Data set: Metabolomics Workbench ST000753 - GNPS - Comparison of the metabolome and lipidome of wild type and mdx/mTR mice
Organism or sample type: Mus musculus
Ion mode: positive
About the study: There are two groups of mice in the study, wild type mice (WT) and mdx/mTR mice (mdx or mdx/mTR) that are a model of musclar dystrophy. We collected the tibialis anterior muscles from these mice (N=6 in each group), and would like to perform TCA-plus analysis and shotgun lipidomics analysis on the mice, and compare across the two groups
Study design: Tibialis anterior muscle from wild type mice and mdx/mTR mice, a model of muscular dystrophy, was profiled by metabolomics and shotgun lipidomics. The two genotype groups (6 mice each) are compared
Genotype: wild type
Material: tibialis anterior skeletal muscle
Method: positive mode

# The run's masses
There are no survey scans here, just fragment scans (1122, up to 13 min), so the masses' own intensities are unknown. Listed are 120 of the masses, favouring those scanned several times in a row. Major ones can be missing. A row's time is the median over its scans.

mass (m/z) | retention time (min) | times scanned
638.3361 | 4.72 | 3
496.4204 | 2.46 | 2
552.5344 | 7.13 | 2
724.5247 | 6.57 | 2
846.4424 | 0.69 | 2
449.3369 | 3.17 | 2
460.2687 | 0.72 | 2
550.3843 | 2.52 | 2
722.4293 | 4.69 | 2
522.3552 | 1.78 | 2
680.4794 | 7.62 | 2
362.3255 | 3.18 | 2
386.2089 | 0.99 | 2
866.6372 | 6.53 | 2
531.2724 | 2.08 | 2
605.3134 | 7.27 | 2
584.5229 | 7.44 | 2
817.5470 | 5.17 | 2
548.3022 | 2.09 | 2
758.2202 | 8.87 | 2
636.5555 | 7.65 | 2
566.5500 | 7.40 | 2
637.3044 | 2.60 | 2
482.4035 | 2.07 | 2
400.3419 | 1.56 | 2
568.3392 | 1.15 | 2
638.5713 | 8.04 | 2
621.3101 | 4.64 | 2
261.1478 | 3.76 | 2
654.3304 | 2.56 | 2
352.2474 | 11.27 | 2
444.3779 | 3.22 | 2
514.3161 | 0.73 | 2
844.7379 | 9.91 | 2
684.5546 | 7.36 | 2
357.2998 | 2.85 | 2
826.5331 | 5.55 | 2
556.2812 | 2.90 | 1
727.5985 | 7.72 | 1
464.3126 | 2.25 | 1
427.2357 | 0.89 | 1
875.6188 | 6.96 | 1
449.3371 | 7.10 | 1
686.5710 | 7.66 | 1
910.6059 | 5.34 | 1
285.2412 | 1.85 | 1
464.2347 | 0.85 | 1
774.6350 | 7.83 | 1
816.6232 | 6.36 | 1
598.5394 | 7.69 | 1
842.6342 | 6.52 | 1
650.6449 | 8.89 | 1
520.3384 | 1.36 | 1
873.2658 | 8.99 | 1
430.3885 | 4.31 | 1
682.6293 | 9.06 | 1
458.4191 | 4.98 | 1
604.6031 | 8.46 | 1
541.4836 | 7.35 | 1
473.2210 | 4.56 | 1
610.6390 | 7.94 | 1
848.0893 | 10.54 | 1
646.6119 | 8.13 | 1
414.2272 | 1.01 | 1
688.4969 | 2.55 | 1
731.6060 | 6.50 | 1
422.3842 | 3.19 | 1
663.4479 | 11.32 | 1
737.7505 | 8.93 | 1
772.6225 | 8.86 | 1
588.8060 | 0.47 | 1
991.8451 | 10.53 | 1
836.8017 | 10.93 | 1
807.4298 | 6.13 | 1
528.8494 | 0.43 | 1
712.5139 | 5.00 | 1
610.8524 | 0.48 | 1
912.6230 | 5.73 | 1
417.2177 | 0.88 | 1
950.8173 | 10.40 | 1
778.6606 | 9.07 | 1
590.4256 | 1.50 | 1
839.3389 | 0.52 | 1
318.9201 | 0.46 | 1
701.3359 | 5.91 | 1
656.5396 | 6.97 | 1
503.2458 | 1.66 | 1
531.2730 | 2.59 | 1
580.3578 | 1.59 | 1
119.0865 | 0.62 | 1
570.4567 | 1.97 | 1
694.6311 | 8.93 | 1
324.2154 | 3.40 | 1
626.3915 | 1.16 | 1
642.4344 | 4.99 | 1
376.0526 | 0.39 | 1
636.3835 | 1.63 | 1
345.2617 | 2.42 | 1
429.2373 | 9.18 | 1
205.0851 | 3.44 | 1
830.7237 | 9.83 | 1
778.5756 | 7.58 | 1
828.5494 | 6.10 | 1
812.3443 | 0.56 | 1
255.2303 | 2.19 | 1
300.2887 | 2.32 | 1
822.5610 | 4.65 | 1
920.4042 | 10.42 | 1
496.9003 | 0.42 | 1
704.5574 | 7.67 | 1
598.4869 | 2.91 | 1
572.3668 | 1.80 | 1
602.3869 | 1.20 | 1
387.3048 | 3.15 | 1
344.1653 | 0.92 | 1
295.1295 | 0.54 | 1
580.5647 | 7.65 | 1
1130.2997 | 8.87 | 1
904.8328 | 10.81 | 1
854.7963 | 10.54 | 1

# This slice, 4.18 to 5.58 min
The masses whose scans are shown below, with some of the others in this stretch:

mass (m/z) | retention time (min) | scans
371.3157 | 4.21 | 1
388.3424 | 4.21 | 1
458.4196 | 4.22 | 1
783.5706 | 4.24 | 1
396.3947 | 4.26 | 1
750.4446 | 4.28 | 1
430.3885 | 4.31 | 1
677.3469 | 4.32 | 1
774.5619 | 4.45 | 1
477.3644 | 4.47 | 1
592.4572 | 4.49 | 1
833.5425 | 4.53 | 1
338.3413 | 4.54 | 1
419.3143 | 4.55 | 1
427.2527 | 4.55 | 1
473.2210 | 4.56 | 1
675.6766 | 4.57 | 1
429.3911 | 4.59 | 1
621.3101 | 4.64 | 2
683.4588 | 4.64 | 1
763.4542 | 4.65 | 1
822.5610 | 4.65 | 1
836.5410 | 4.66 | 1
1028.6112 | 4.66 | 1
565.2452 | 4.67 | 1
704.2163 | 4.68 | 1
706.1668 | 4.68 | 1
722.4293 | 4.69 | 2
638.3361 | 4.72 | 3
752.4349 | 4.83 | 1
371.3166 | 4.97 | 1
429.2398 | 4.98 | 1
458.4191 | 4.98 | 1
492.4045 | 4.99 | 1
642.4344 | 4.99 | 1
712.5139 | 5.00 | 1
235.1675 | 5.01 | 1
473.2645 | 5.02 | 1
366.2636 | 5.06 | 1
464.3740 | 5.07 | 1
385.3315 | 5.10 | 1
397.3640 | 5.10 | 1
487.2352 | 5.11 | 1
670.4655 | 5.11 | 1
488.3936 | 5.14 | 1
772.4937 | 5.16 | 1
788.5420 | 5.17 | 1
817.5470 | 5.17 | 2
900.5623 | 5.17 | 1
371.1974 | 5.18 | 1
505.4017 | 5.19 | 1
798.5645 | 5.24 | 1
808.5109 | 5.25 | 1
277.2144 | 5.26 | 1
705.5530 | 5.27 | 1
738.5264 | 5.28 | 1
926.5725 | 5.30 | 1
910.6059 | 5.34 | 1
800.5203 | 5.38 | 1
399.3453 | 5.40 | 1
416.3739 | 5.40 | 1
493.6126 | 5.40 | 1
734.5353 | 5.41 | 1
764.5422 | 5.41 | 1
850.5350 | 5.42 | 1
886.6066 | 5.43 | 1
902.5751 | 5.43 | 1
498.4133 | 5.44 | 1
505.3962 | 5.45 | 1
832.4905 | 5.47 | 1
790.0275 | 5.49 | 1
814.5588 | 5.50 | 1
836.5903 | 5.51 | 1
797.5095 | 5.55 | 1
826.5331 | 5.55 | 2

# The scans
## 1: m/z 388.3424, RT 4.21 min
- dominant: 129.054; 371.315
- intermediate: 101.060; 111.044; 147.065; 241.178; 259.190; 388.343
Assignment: The ion is C22H46NO4+. Likely class: Fatty Acyls.
Annotated peaks: m/z 101.060 C5H9O2+ | m/z 111.044 C6H7O2+ | m/z 129.054 C6H9O3+ | m/z 147.065 C6H11O4+ | m/z 259.190 C14H27O4+ | m/z 371.315 C22H43O4+ | m/z 388.343 C22H46NO4+ (precursor)

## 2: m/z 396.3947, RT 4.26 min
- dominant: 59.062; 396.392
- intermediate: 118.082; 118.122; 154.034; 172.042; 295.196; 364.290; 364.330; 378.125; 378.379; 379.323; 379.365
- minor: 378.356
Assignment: Small ions: 118.122 C6H16NO+.

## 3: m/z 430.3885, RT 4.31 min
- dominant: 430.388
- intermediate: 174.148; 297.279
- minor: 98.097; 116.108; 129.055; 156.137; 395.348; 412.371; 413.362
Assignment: The ion is C25H52NO4+.
Annotated peaks: m/z 116.108 C6H14NO+ | m/z 129.055 C6H9O3+ | m/z 174.148 C9H20NO2+ | m/z 297.279 C19H37O2+ | m/z 413.362 C25H49O4+ | m/z 430.388 C25H52NO4+ (precursor)

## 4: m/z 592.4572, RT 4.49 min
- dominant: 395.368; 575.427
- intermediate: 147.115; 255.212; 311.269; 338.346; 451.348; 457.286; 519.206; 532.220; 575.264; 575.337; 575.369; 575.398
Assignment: Ion formula probably C35H62NO6+.
Annotated peaks: m/z 395.368 C29H47+ | m/z 575.427 C35H59O6+
Structure candidates for C35H58O6 [M+NH4]+, most likely first: 0.15 alpha-Spinasterol glucoside, CCC(C=CC(C)C1CCC2C3=CCC4CC(OC5OC(CO)C(O)C(O)C5O)CCC4(C)C3CCC21C)C(C)C | 0.85 something else

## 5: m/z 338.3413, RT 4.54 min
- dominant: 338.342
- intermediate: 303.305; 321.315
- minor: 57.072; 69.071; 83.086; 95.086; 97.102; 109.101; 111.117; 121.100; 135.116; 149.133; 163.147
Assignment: The ion is C22H44NO+. Likely class: Fatty Acyls.
Annotated peaks: m/z 83.086 C6H11+ | m/z 95.086 C7H11+ | m/z 97.102 C7H13+ | m/z 109.101 C8H13+ | m/z 111.117 C8H15+ | m/z 135.116 C10H15+ | m/z 149.133 C11H17+ | m/z 163.147 C12H19+ | m/z 303.305 C22H39+ | m/z 321.315 C22H41O+ | m/z 338.342 C22H44NO+ (precursor)

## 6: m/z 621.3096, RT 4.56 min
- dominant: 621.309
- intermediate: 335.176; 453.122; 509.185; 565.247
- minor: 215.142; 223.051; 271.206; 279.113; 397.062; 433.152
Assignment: Likely formula C33H50O7P2 ([M+H]+, ion C33H51O7P2+). Likely class: Benzene and substituted derivatives.
Annotated peaks: m/z 215.142 C15H19O+ | m/z 223.051 C11H12O3P+ | m/z 271.206 C19H27O+ | m/z 397.062 C17H19O7P2+ | m/z 433.152 C19H31O7P2+ | m/z 453.122 C21H27O7P2+ | m/z 509.185 C25H35O7P2+ | m/z 565.247 C29H43O7P2+ | m/z 621.309 C33H51O7P2+ (precursor)

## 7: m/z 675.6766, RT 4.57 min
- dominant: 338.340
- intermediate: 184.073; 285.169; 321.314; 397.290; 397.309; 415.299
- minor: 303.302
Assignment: Probably FA 22:1 amide, C22H43NO, as [2M+H]+. This ion alone may not settle the call.
Annotated peaks: m/z 321.314 C22H41O+ | m/z 338.340 C22H44NO+

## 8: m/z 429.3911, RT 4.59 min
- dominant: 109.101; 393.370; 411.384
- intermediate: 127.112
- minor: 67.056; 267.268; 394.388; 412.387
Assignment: Likely formula C26H52O4 ([M+H]+, ion C26H53O4+). Likely class: Fatty Acyls.
Annotated peaks: m/z 109.101 C8H13+ | m/z 127.112 C8H15O+ | m/z 267.268 C18H35O+ | m/z 393.370 C26H49O2+ | m/z 411.384 C26H51O3+

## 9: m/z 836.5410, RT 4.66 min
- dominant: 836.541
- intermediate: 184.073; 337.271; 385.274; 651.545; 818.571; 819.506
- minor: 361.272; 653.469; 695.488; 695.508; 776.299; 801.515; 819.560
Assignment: Probably PS 40:6, C46H78NO10P, as [M+H]+.
Annotated peaks: m/z 184.073 C5H15NO4P+ | m/z 337.271 C21H37O3+ | m/z 361.272 C23H37O3+ | m/z 385.274 C25H37O3+ | m/z 651.545 C40H76O4P+ | m/z 653.469 C41H66O4P+ | m/z 836.541 C46H79NO10P+ (precursor)

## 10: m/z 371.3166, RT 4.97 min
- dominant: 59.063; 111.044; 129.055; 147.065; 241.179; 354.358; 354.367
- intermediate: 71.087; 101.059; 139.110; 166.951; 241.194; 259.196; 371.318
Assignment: Likely formula C22H42O4 ([M+H]+, ion C22H43O4+).
Annotated peaks: m/z 101.059 C5H9O2+ | m/z 111.044 C6H7O2+ | m/z 129.055 C6H9O3+ | m/z 147.065 C6H11O4+ | m/z 241.179 C14H25O3+ | m/z 371.318 C22H43O4+ (precursor)
Structure candidates for C22H42O4 [M+H]+, most likely first: 0.17 Di(2-ethylhexyl) adipate, CCCCC(CC)COC(=O)CCCCC(=O)OCC(CC)CCCC | 0.14 Dioctyl adipate, CCCCCCCCOC(=O)CCCCC(=O)OCCCCCCCC | 0.69 something else

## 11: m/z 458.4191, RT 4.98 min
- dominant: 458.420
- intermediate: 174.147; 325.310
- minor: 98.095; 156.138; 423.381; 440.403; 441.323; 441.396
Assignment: Likely formula C27H55NO4 ([M+H]+, ion C27H56NO4+). Likely class: Fatty Acyls.
Annotated peaks: m/z 98.095 C6H12N+ | m/z 156.138 C9H18NO+ | m/z 325.310 C21H41O2+ | m/z 423.381 C27H51O3+ | m/z 441.396 C27H53O4+ | m/z 458.420 C27H56NO4+ (precursor)
Structure candidates for C27H55NO4 [M+H]+, most likely first: 0.10 CCCCCCCCCCCCCCCCCC(=O)OC(C)CN(CC(C)O)CC(C)O (in silico) | 0.90 something else

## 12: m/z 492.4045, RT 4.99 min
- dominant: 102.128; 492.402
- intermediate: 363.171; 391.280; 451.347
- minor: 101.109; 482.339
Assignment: Candidate ion formulas, none certain: C30H54NO4+ 0.49. Small ions: 102.128 C6H16N+.

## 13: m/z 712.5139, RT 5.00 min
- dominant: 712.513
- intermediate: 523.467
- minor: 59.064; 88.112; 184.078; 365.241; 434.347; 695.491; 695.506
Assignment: Formula only (level 4): ion C36H75NO10P+; adduct uncertain.
Annotated peaks: m/z 88.112 C5H14N+ | m/z 434.347 C23H48NO6+ | m/z 712.513 C36H75NO10P+ (precursor)

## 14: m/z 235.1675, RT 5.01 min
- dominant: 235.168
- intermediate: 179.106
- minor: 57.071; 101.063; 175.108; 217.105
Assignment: Candidate ion formulas, none certain: C15H23O2+ 0.20. Precursor loses C4H8 to 179.106.

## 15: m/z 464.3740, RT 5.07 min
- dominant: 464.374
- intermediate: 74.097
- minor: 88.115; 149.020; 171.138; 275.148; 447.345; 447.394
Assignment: Ion formula probably C28H50NO4+.
Annotated peaks: m/z 74.097 C4H12N+ | m/z 171.138 C10H19O2+ | m/z 447.345 C28H47O4+ | m/z 464.374 C28H50NO4+ (precursor)

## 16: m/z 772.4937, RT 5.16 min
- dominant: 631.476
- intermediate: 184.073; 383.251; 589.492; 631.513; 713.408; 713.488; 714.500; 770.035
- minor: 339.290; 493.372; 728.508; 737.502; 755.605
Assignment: The ion is best explained as C44H71NO8P+.
Annotated peaks: m/z 184.073 C5H15NO4P+ | m/z 339.290 C21H39O3+ | m/z 713.488 C43H70O6P+ | m/z 714.500 C43H71O6P+•

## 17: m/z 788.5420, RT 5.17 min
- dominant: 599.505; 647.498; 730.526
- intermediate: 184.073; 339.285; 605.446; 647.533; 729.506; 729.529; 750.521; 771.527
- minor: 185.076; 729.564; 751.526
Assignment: Formula only (level 4): ion C42H79NO10P+; adduct uncertain.
Annotated peaks: m/z 184.073 C5H15NO4P+ | m/z 599.505 C39H67O4+ | m/z 647.498 C36H72O7P+ | m/z 729.506 C40H74O9P+

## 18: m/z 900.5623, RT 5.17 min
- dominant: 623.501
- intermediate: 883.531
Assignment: Fragments are those of a phosphatidylinositol. Mass fits PI 38:6, C47H79O13P, as [M+NH4]+. Only the total of carbons and double bonds is known.
Annotated peaks: m/z 883.531 C47H80O13P+

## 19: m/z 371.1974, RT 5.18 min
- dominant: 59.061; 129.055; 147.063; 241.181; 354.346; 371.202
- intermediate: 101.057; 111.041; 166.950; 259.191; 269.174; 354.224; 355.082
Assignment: Small ions: 129.055 C6H9O3+, 59.061 C2H7N2+.

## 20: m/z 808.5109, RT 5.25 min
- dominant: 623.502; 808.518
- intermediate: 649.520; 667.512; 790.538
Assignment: [M+H]+ of PS 38:6, C44H74NO10P (rule-based lipid annotation).

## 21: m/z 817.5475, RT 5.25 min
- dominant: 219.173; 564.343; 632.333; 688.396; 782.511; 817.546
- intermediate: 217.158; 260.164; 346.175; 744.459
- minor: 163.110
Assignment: Likely formula C48H69N3O7 ([M+NH4]+, ion C48H73N4O7+). Likely class: Benzene and substituted derivatives.
Annotated peaks: m/z 217.158 C15H21O+ | m/z 219.173 C15H23O+ | m/z 260.164 C16H22NO2+ | m/z 346.175 C18H24N3O4+ | m/z 564.343 C33H46N3O5+ | m/z 632.333 C36H46N3O7+ | m/z 688.396 C40H54N3O7+ | m/z 744.459 C44H62N3O7+ | m/z 782.511 C48H68N3O6+ | m/z 817.546 C48H73N4O7+ (precursor)
Structure candidates for C48H69N3O7 [M+NH4]+, most likely first: 0.12 CC(C)(C)c1cc(Cn2c(=O)n(Cc3cc(C(C)(C)C)c(O)c(C(C)(C)C)c3)c(=O)n(C(O)c3cc(C(C)(C)C)c(O)c(C(C)(C)C)c3)c2=O)cc(C(C)(C)C)c1O (in silico) | 0.04 CC(C)(C)c1cc(Cn2c(=O)n(Cc3cc(C(C)(C)C)c(O)c(C(C)(C)C)c3)c(=O)n(Cc3cc(C(C)(C)C)c(O)c(C(C)(C)CO)c3)c2=O)cc(C(C)(C)C)c1O (in silico) | 0.84 something else

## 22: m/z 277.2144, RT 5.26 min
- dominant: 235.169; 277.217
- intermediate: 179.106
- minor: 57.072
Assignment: Likely formula C18H28O2 ([M+H]+, ion C18H29O2+).
Annotated peaks: m/z 179.106 C11H15O2+ | m/z 235.169 C15H23O2+ | m/z 277.217 C18H29O2+ (precursor)

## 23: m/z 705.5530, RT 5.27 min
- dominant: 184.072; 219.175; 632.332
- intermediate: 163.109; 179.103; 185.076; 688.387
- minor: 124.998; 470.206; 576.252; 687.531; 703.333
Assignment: A weak lead: SM 33:1;O3, C38H77N2O7P, [M+H]+.
Annotated peaks: m/z 179.103 C6H15N2O4+ | m/z 184.072 C5H15NO4P+ | m/z 219.175 C15H23O+

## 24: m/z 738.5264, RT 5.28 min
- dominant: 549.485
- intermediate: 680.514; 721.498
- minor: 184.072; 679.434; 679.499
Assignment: Lipid: PG 32:1 (C38H73O10P, [M+NH4]+). Sum composition; the individual chains are not resolved.
Annotated peaks: m/z 549.485 C35H65O4+ | m/z 721.498 C38H74O10P+

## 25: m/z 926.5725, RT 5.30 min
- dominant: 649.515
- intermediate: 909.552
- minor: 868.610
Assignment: Lipid: PI 40:7 (C49H81O13P, [M+NH4]+).
Annotated peaks: m/z 909.552 C49H82O13P+

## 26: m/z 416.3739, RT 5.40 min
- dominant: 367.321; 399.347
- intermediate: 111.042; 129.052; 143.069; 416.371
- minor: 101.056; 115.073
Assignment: Likely formula C24H46O4 ([M+NH4]+, ion C24H50NO4+). Likely class: Fatty Acyls.
Annotated peaks: m/z 367.321 C23H43O3+ | m/z 399.347 C24H47O4+ | m/z 416.371 C24H50NO4+ (precursor)
Structure candidates for C24H46O4 [M+NH4]+, most likely first: 0.38 6-O-heptadecyl 1-O-methyl hexanedioate, CCCCCCCCCCCCCCCCCOC(=O)CCCCC(=O)OC | 0.03 6-octadecoxy-6-oxohexanoic acid, CCCCCCCCCCCCCCCCCCOC(=O)CCCCC(=O)O | 0.59 something else

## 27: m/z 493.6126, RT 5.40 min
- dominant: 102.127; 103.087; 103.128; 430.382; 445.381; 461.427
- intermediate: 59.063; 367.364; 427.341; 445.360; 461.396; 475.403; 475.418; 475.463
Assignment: Small ions: 103.087 C4H11N2O+, 102.127 C6H16N+.

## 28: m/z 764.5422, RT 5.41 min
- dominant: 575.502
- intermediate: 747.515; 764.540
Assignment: Likely formula C40H75O10P ([M+NH4]+, ion C40H79NO10P+). Likely class: Glycerophospholipids.
Annotated peaks: m/z 575.502 C37H67O4+ | m/z 747.515 C40H76O10P+ | m/z 764.540 C40H79NO10P+ (precursor)

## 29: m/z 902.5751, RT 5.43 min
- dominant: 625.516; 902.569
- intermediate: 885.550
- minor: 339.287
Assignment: Lipid: PI 38:5 (C47H81O13P, [M+NH4]+).
Annotated peaks: m/z 885.550 C47H82O13P+ | m/z 902.569 C47H85NO13P+ (precursor)

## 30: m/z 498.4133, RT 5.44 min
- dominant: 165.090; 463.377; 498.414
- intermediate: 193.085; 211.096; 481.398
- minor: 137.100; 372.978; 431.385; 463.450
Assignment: Likely formula C29H52O5 ([M+NH4]+, ion C29H56NO5+).
Annotated peaks: m/z 165.090 C10H13O2+ | m/z 193.085 C11H13O3+ | m/z 211.096 C11H15O4+ | m/z 463.377 C29H51O4+ | m/z 498.414 C29H56NO5+ (precursor)

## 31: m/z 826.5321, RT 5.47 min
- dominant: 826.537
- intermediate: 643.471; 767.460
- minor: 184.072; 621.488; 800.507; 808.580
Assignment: Likely formula C46H78NO8P ([M+Na]+, ion C46H78NNaO8P+). Likely class: Glycerophospholipids.
Annotated peaks: m/z 767.460 C43H69NaO8P+ | m/z 826.537 C46H78NNaO8P+ (precursor)

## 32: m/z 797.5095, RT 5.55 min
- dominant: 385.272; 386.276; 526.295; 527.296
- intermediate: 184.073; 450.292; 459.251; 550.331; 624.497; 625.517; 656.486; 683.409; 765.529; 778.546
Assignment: Ion formula probably C42H74N2O10P+.
Annotated peaks: m/z 184.073 C5H15NO4P+ | m/z 550.331 C30H49NO6P+ | m/z 656.486 C40H66NO6+ | m/z 683.409 C40H60O7P+

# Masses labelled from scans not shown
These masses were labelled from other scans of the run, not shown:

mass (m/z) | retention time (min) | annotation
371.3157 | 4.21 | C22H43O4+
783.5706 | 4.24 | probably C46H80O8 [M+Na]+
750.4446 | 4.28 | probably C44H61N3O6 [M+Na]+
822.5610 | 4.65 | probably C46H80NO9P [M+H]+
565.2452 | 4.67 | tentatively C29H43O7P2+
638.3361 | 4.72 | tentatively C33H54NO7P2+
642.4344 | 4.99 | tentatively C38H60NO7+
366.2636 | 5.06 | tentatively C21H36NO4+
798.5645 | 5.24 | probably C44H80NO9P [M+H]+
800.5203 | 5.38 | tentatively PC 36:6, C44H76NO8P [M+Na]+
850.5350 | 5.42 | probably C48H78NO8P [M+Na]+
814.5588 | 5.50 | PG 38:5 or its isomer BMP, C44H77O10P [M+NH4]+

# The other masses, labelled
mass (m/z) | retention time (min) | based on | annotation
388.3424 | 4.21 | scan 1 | C22H46NO4+
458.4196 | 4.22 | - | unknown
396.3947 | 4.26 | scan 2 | unknown
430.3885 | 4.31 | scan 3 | C25H52NO4+
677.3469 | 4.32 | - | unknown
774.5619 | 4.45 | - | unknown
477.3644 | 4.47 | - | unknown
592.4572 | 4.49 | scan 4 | tentatively C35H62NO6+
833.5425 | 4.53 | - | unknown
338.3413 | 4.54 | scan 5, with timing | probably [M+H]+ of the molecule that gives 675.6766 (likely FA 22:1 amide), usually a lab contaminant
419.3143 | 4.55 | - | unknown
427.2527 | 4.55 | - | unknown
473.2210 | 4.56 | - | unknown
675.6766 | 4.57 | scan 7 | likely FA 22:1 amide, C22H43NO [2M+H]+, usually a lab contaminant
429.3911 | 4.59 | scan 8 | probably C26H52O4 [M+H]+
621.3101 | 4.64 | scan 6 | probably C33H50O7P2 [M+H]+
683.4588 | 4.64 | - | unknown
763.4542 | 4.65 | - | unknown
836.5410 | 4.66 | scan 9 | likely PS 40:6, C46H78NO10P [M+H]+
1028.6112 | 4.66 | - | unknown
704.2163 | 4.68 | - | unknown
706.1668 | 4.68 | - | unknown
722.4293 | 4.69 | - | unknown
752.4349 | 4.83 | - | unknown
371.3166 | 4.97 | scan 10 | probably C22H42O4 [M+H]+
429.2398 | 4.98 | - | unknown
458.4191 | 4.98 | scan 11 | probably C27H55NO4 [M+H]+
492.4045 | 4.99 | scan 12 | unknown
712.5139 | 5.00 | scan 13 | C36H75NO10P+
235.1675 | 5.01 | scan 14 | unknown
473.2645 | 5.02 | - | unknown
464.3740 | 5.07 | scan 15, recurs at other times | tentatively C28H50NO4+ (perhaps background, or a peak's tail)
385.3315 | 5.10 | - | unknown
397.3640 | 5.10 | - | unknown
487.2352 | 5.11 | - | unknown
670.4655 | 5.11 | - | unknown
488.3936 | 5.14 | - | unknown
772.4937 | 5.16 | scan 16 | C44H71NO8P+
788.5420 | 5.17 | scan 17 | C42H79NO10P+
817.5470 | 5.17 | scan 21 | probably C48H69N3O7 [M+NH4]+
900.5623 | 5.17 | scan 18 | PI 38:6, C47H79O13P [M+NH4]+
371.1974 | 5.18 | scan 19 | unknown
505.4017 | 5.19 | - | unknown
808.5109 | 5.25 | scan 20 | PS 38:6, C44H74NO10P [M+H]+
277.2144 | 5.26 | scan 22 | probably C18H28O2 [M+H]+
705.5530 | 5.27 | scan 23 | tentatively SM 33:1;O3, C38H77N2O7P [M+H]+
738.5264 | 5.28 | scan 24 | PG 32:1 or its isomer BMP, C38H73O10P [M+NH4]+
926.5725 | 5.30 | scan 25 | PI 40:7, C49H81O13P [M+NH4]+
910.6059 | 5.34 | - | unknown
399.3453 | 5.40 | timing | probably [M+H]+ of the molecule that gives 416.3739 (C24H46O4)
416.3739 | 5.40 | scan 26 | probably C24H46O4 [M+NH4]+
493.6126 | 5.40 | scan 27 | unknown
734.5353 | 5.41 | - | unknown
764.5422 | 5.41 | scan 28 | probably C40H75O10P [M+NH4]+
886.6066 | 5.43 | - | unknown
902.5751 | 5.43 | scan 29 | PI 38:5, C47H81O13P [M+NH4]+
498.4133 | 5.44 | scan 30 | probably C29H52O5 [M+NH4]+
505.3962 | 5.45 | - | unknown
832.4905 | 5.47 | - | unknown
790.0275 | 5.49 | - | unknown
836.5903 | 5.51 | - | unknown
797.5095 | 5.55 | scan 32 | tentatively C42H74N2O10P+
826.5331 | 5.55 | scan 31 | probably C46H78NO8P [M+Na]+

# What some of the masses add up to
- At 4.57 min, 2 masses probably come from one molecule, likely FA 22:1 amide (C22H43NO), usually a lab contaminant: 675.6766 [2M+H]+ and 338.3413 [M+H]+.
- At 5.40 min, 2 masses probably come from one molecule, C24H46O4: 416.3739 [M+NH4]+ and 399.3453 [M+H]+.